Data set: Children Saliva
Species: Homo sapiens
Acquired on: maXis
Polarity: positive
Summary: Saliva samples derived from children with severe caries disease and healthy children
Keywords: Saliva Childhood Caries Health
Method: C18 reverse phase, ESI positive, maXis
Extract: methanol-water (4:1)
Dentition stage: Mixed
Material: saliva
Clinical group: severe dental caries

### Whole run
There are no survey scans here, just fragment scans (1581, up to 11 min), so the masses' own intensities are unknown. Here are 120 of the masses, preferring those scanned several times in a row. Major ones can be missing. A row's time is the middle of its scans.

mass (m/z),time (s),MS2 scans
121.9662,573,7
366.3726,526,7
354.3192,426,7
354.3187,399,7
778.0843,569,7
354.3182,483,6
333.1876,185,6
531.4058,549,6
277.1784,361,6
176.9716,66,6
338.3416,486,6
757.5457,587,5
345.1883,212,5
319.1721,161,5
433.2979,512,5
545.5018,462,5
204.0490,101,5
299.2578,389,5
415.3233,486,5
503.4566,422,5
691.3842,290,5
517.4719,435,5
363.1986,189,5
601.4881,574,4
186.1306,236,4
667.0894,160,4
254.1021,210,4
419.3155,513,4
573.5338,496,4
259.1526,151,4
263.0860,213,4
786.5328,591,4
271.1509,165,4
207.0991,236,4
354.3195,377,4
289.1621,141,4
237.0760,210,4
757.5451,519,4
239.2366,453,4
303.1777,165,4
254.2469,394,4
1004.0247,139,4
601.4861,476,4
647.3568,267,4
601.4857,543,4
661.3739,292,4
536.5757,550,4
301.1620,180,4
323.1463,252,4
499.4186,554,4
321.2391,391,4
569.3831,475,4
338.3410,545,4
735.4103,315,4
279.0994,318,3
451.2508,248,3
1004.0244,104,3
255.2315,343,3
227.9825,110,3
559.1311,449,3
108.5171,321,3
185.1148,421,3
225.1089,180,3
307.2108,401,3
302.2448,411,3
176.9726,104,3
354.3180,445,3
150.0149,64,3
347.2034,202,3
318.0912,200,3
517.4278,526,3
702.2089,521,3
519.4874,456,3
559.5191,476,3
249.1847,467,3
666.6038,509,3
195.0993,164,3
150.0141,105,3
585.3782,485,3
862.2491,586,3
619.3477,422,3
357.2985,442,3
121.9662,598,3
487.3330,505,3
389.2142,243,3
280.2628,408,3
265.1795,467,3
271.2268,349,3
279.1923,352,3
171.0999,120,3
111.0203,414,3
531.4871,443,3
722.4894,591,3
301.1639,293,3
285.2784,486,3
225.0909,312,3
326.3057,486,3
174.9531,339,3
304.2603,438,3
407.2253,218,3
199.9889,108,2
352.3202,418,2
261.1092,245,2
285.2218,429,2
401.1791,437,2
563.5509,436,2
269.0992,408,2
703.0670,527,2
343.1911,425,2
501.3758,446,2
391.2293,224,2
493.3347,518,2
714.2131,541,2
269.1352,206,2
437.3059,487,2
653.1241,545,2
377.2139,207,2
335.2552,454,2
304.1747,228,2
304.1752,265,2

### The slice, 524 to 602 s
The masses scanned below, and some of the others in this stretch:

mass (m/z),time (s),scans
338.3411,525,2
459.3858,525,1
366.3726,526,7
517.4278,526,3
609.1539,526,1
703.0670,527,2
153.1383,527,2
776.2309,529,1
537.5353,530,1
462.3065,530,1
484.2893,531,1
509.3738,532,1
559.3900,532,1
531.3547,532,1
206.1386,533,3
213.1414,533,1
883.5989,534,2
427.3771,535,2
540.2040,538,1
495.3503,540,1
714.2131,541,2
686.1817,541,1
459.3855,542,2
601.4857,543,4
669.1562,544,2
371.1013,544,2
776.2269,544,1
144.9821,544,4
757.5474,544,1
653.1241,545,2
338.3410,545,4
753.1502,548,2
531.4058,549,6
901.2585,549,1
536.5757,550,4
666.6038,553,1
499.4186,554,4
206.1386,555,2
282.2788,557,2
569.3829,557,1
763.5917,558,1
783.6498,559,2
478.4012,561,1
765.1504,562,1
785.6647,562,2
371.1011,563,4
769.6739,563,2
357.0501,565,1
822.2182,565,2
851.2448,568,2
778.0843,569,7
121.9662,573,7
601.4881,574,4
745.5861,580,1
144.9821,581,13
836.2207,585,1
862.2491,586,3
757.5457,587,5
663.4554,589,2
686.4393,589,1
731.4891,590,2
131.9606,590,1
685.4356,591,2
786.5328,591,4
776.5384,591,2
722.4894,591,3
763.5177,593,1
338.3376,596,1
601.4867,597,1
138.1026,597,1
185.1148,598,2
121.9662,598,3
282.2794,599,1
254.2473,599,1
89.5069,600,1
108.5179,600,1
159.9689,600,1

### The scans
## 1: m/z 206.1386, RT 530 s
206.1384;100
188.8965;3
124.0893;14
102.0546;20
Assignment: C9H20NO4+; most likely C9H19NO4 as [M+H]+. No structure assigned. (p = 0.85).
Structure candidates for C9H19NO4 [M+H]+, most likely first:
- Dexpanthenol, CC(C)(CO)C(O)C(=O)NCCCO: 14%
- none of these: 86%

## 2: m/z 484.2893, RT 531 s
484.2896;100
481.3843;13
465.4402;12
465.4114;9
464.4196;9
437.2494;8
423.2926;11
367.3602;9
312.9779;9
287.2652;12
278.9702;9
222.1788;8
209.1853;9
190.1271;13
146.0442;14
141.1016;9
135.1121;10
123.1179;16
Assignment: By mass alone: 135.1121 C5H15N2O2+, 123.1179 C9H15+.

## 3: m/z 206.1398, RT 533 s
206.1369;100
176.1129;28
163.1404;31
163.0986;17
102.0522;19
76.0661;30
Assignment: Best ion formula, uncertain: C9H20NO4+. A better scan would help confirm this.

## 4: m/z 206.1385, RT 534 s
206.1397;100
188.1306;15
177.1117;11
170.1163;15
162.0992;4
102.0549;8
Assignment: Losses from the precursor: 2 H2O to 170.1163. Ion formula C9H20NO4+; adduct and structure open. (p = 1.00)

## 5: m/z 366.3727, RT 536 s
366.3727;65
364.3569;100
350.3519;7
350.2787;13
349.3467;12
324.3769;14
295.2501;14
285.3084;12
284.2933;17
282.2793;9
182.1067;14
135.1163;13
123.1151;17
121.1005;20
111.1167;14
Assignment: Losses from the precursor: NH3 to 349.3467. C24H48NO+; most likely C24H47NO as [M+H]+. No structure assigned.

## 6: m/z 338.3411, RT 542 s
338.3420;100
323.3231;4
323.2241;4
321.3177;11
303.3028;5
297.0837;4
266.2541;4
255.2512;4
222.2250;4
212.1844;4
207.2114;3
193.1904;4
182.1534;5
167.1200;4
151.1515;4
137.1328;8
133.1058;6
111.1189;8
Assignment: Losses from the precursor: H2O + NH3 to 303.3028. Best ion formula, uncertain: C22H44NO+.

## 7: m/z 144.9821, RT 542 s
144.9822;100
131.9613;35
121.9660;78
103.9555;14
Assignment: Probably not a sample metabolite as such: iron adduct ion, FeC3H7NO2+. A better scan would help confirm this. (p = 0.65)

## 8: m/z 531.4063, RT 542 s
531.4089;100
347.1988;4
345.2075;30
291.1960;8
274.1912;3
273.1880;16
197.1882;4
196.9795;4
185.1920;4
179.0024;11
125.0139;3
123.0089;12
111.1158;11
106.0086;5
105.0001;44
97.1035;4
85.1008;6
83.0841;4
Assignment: [M+H]+ of C30H58O5S; probably CCCCCCCCCCCCOC(=O)CCSCCC(=O)OCCCCCCC(O)CCCCC or a near isomer. (p = 0.82). Class: Carboxylic acids and derivatives.
Structure candidates for C30H58O5S [M+H]+, most likely first:
- Didodecyl 3,3'-sulphinylbispropionate, CCCCCCCCCCCCOC(=O)CC[S+]([O-])CCC(=O)OCCCCCCCCCCCC: 14%
- CCCCCCCCCCCCOC(=O)CCSCCC(=O)OCCCCCCC(O)CCCCC: 14%
- CCCCCCCCCCCCOC(=O)CCSCC(O)C(=O)OCCCCCCCCCCCC: 4%
- CCCCCCCCCCCCOC(=O)CCSCCC(=O)OCCCCCCCCCCCCO (in silico): 4%
- none of these: 64%

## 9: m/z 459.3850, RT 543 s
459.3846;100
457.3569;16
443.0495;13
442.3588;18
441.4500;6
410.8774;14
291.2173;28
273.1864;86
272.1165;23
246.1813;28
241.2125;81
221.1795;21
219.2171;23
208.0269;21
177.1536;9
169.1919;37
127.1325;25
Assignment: Best ion formula, uncertain: C27H55O3S+. A better scan would help confirm this. Much of the strong signal is not assigned to this ion.

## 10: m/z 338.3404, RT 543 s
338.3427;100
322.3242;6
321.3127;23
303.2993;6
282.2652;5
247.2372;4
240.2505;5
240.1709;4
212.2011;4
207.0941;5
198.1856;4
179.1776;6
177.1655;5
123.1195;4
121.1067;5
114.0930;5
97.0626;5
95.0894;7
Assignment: Losses from the precursor: NH3 to 321.3127. Best ion formula, uncertain: C22H44NO+.

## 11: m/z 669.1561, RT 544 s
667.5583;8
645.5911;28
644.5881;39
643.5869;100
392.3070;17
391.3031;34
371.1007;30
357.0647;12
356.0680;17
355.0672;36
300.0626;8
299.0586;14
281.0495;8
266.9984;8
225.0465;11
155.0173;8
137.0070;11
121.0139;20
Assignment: Reads as siloxane background ion. A better scan would help confirm this. (p = 0.93)

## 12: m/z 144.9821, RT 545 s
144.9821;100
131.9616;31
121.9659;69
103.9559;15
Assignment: Probably not a sample metabolite as such: iron adduct ion, FeC3H7NO2+. A better scan would help confirm this. (p = 0.83)

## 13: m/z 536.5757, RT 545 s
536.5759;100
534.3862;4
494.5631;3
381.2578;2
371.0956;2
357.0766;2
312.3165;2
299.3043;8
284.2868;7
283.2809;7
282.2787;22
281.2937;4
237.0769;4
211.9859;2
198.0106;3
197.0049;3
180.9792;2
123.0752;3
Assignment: Losses from the precursor: C2H2O to 494.5631. Best ion formula, uncertain: C36H74NO+. A better scan would help confirm this.

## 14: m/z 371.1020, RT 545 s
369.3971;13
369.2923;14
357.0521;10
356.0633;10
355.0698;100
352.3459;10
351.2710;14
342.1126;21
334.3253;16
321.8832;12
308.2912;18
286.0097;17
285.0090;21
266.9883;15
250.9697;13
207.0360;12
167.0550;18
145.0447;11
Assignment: Reads as siloxane background ion. A better scan would help confirm this. (p = 0.93)

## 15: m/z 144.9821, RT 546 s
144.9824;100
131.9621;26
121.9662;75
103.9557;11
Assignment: Reads as inorganic or metal-containing ion. (p = 0.80)

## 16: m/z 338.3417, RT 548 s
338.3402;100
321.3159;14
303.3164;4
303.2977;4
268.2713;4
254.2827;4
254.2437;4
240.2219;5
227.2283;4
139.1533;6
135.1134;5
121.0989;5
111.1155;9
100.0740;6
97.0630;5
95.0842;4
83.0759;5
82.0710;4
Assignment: Losses from the precursor: NH3 to 321.3159. A weak lead: FA 22:1 amide, C22H43NO, [M+H]+.

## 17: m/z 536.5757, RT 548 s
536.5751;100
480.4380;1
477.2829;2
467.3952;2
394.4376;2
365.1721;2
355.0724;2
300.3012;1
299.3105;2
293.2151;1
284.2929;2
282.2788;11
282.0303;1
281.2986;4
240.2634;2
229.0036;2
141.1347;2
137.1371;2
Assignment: Best ion formula, uncertain: C36H74NO+.

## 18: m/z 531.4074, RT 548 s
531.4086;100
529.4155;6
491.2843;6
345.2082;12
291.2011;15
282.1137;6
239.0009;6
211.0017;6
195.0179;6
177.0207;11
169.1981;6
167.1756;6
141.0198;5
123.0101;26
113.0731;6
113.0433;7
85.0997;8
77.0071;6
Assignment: Best ion formula, uncertain: C30H59O5S+. A better scan would help confirm this.

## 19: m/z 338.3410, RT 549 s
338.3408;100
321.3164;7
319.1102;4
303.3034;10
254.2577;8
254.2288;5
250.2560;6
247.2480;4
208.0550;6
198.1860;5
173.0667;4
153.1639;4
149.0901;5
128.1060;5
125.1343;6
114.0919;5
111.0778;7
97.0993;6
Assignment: Losses from the precursor: H2O + NH3 to 303.3034. C22H44NO+; most likely C22H43NO as [M+H]+. No structure assigned.

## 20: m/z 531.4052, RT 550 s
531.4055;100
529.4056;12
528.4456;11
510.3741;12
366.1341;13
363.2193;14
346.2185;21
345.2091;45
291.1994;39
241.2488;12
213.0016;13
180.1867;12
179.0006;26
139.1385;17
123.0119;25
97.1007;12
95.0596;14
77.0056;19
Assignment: C30H59O5S+; most likely C30H58O5S as [M+H]+. No structure assigned. A better scan would help confirm this. (p = 0.71).
Structure candidates for C30H58O5S [M+H]+, most likely first:
- Didodecyl 3,3'-sulphinylbispropionate, CCCCCCCCCCCCOC(=O)CC[S+]([O-])CCC(=O)OCCCCCCCCCCCC: 35%
- CCCCCCCCCCCCOC(=O)CCSCC(O)C(=O)OCCCCCCCCCCCC: 4%
- CCCCCCCCCCCCOC(=O)CCSCCC(OCCCCCCCCCCCC)=[O+][O-]: 4%
- none of these: 57%

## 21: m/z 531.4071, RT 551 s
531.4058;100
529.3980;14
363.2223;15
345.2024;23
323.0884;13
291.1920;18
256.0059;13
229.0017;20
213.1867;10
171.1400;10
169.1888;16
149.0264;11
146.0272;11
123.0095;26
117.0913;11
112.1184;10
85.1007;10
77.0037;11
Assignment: C30H59O5S+; most likely C30H58O5S as [M+H]+. No structure assigned. Much of the strong signal is not assigned to this ion.

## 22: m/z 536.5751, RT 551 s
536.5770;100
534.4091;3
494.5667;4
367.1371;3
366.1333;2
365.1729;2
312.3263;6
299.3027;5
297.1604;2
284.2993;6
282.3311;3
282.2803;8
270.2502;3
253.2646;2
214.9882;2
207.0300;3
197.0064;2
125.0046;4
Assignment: Best ion formula, uncertain: C36H74NO+.

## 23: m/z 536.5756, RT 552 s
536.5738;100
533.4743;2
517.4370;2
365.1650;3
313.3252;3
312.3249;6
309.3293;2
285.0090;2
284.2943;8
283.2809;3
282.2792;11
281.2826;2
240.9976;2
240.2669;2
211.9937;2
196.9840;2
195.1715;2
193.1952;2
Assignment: Best ion formula, uncertain: C36H74NO+.

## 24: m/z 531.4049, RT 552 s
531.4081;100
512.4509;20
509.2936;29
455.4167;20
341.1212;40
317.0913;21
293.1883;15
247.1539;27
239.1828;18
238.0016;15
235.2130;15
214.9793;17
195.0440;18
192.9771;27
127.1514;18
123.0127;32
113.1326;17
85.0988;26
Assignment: Best ion formula, uncertain: C30H59O5S+. A better scan would help confirm this. Much of the strong signal is not assigned to this ion.

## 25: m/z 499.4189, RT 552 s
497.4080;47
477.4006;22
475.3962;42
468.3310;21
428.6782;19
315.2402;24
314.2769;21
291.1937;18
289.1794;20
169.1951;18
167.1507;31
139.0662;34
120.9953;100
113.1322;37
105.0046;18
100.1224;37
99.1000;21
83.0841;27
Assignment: By mass alone: 169.1951 C12H25+, 113.1322 C8H17+.

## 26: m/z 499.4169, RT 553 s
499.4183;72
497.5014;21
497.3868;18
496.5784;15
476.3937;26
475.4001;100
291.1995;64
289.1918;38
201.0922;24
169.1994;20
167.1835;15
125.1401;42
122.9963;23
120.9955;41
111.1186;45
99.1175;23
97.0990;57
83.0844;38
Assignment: By mass alone: 99.1175 C7H15+, 83.0844 C6H11+.

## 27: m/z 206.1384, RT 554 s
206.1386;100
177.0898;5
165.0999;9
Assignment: Best ion formula, uncertain: C9H20NO4+. A better scan would help confirm this. (p = 0.86).
Structure candidates for C9H19NO4 [M+H]+, most likely first:
- Dexpanthenol, CC(C)(CO)C(O)C(=O)NCCCO: 26%
- none of these: 74%

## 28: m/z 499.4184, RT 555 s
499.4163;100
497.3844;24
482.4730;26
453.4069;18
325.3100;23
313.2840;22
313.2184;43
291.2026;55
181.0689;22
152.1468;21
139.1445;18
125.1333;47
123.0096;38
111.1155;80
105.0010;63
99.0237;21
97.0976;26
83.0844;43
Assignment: Best ion formula, uncertain: C30H59O3S+.

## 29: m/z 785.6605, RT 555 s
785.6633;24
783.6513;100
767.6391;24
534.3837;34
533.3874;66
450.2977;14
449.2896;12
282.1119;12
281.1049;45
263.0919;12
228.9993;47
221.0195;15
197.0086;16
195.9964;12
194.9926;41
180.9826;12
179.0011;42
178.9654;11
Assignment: Best ion formula, uncertain: C50H89O6+. A better scan would help confirm this.

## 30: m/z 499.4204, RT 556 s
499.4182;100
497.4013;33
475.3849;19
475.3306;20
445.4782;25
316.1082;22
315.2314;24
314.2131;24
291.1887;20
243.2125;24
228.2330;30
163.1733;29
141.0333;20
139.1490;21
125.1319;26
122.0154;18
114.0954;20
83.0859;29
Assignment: By mass alone: 139.1490 C10H19+, 125.1319 C9H17+, 83.0859 C6H11+.

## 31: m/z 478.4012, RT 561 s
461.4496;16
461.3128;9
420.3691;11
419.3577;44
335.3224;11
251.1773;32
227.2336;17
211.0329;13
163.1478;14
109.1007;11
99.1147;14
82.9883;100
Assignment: By mass alone: 163.1478 C12H19+, 109.1007 C8H13+.

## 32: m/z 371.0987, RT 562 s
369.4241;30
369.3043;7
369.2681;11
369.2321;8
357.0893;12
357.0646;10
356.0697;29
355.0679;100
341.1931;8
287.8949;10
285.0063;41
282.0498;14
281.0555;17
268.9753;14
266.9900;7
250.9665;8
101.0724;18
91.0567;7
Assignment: Reads as siloxane background ion. A better scan would help confirm this. (p = 0.83)

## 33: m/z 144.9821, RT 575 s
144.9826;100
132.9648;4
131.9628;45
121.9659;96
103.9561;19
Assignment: Reads as inorganic or metal-containing ion. (p = 0.80)

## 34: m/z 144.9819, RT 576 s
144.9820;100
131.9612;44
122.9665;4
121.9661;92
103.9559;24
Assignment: Reads as inorganic or metal-containing ion. (p = 0.80)

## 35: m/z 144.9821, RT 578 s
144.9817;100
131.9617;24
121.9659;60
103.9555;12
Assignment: Reads as inorganic or metal-containing ion. (p = 0.80)

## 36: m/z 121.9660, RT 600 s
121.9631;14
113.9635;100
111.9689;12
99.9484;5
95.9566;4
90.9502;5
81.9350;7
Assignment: Reads as inorganic or metal-containing ion. (p = 0.80)

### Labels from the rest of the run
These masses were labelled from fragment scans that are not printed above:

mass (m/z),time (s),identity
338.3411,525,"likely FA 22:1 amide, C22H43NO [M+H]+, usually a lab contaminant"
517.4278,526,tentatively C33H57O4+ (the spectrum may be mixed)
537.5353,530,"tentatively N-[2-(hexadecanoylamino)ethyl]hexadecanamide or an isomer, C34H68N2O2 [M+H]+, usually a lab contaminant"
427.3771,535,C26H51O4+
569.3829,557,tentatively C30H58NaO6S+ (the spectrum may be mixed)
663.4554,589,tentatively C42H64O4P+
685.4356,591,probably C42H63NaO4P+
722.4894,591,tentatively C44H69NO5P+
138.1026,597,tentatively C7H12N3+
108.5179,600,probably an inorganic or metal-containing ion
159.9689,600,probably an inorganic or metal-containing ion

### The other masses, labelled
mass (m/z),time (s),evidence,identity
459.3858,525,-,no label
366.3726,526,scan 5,probably C24H47NO [M+H]+
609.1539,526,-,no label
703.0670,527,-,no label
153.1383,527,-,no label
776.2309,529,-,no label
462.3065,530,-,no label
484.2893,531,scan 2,no label
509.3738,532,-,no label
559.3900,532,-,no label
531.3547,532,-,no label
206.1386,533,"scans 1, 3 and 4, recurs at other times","probably C9H19NO4 [M+H]+ (perhaps background, or a peak's tail)"
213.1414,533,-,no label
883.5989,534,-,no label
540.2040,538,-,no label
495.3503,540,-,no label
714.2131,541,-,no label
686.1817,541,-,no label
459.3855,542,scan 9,tentatively C27H55O3S+ (the spectrum may be mixed)
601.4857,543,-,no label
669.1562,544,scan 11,probably a siloxane background ion
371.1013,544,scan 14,probably a siloxane background ion
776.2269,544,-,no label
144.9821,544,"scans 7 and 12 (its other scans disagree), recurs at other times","probably an iron adduct ion (perhaps background, or a peak's tail)"
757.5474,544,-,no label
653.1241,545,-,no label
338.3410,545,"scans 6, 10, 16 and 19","tentatively FA 22:1 amide, C22H43NO [M+H]+, usually a lab contaminant"
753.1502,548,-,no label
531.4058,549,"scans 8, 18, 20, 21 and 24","likely CCCCCCCCCCCCOC(=O)CCSCCC(=O)OCCCCCCC(O)CCCCC or an isomer, C30H58O5S [M+H]+, usually a lab contaminant"
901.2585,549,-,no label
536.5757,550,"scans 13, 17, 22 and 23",tentatively C36H74NO+
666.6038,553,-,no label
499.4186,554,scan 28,tentatively C30H59O3S+
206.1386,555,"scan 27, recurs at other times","tentatively C9H20NO4+ (perhaps background, or a peak's tail)"
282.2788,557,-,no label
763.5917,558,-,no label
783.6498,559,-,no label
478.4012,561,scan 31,no label
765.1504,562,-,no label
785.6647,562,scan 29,tentatively C50H89O6+
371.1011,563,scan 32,probably a siloxane background ion
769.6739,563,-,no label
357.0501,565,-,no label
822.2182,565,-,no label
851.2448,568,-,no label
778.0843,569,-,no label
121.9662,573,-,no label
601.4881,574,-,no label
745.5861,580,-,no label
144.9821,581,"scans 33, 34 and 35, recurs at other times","probably an inorganic or metal-containing ion (perhaps background, or a peak's tail)"
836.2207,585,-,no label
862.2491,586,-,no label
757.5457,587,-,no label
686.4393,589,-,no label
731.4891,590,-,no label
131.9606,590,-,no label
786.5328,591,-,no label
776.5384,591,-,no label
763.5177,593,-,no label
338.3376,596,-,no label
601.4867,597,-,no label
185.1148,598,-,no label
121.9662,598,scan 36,probably an inorganic or metal-containing ion
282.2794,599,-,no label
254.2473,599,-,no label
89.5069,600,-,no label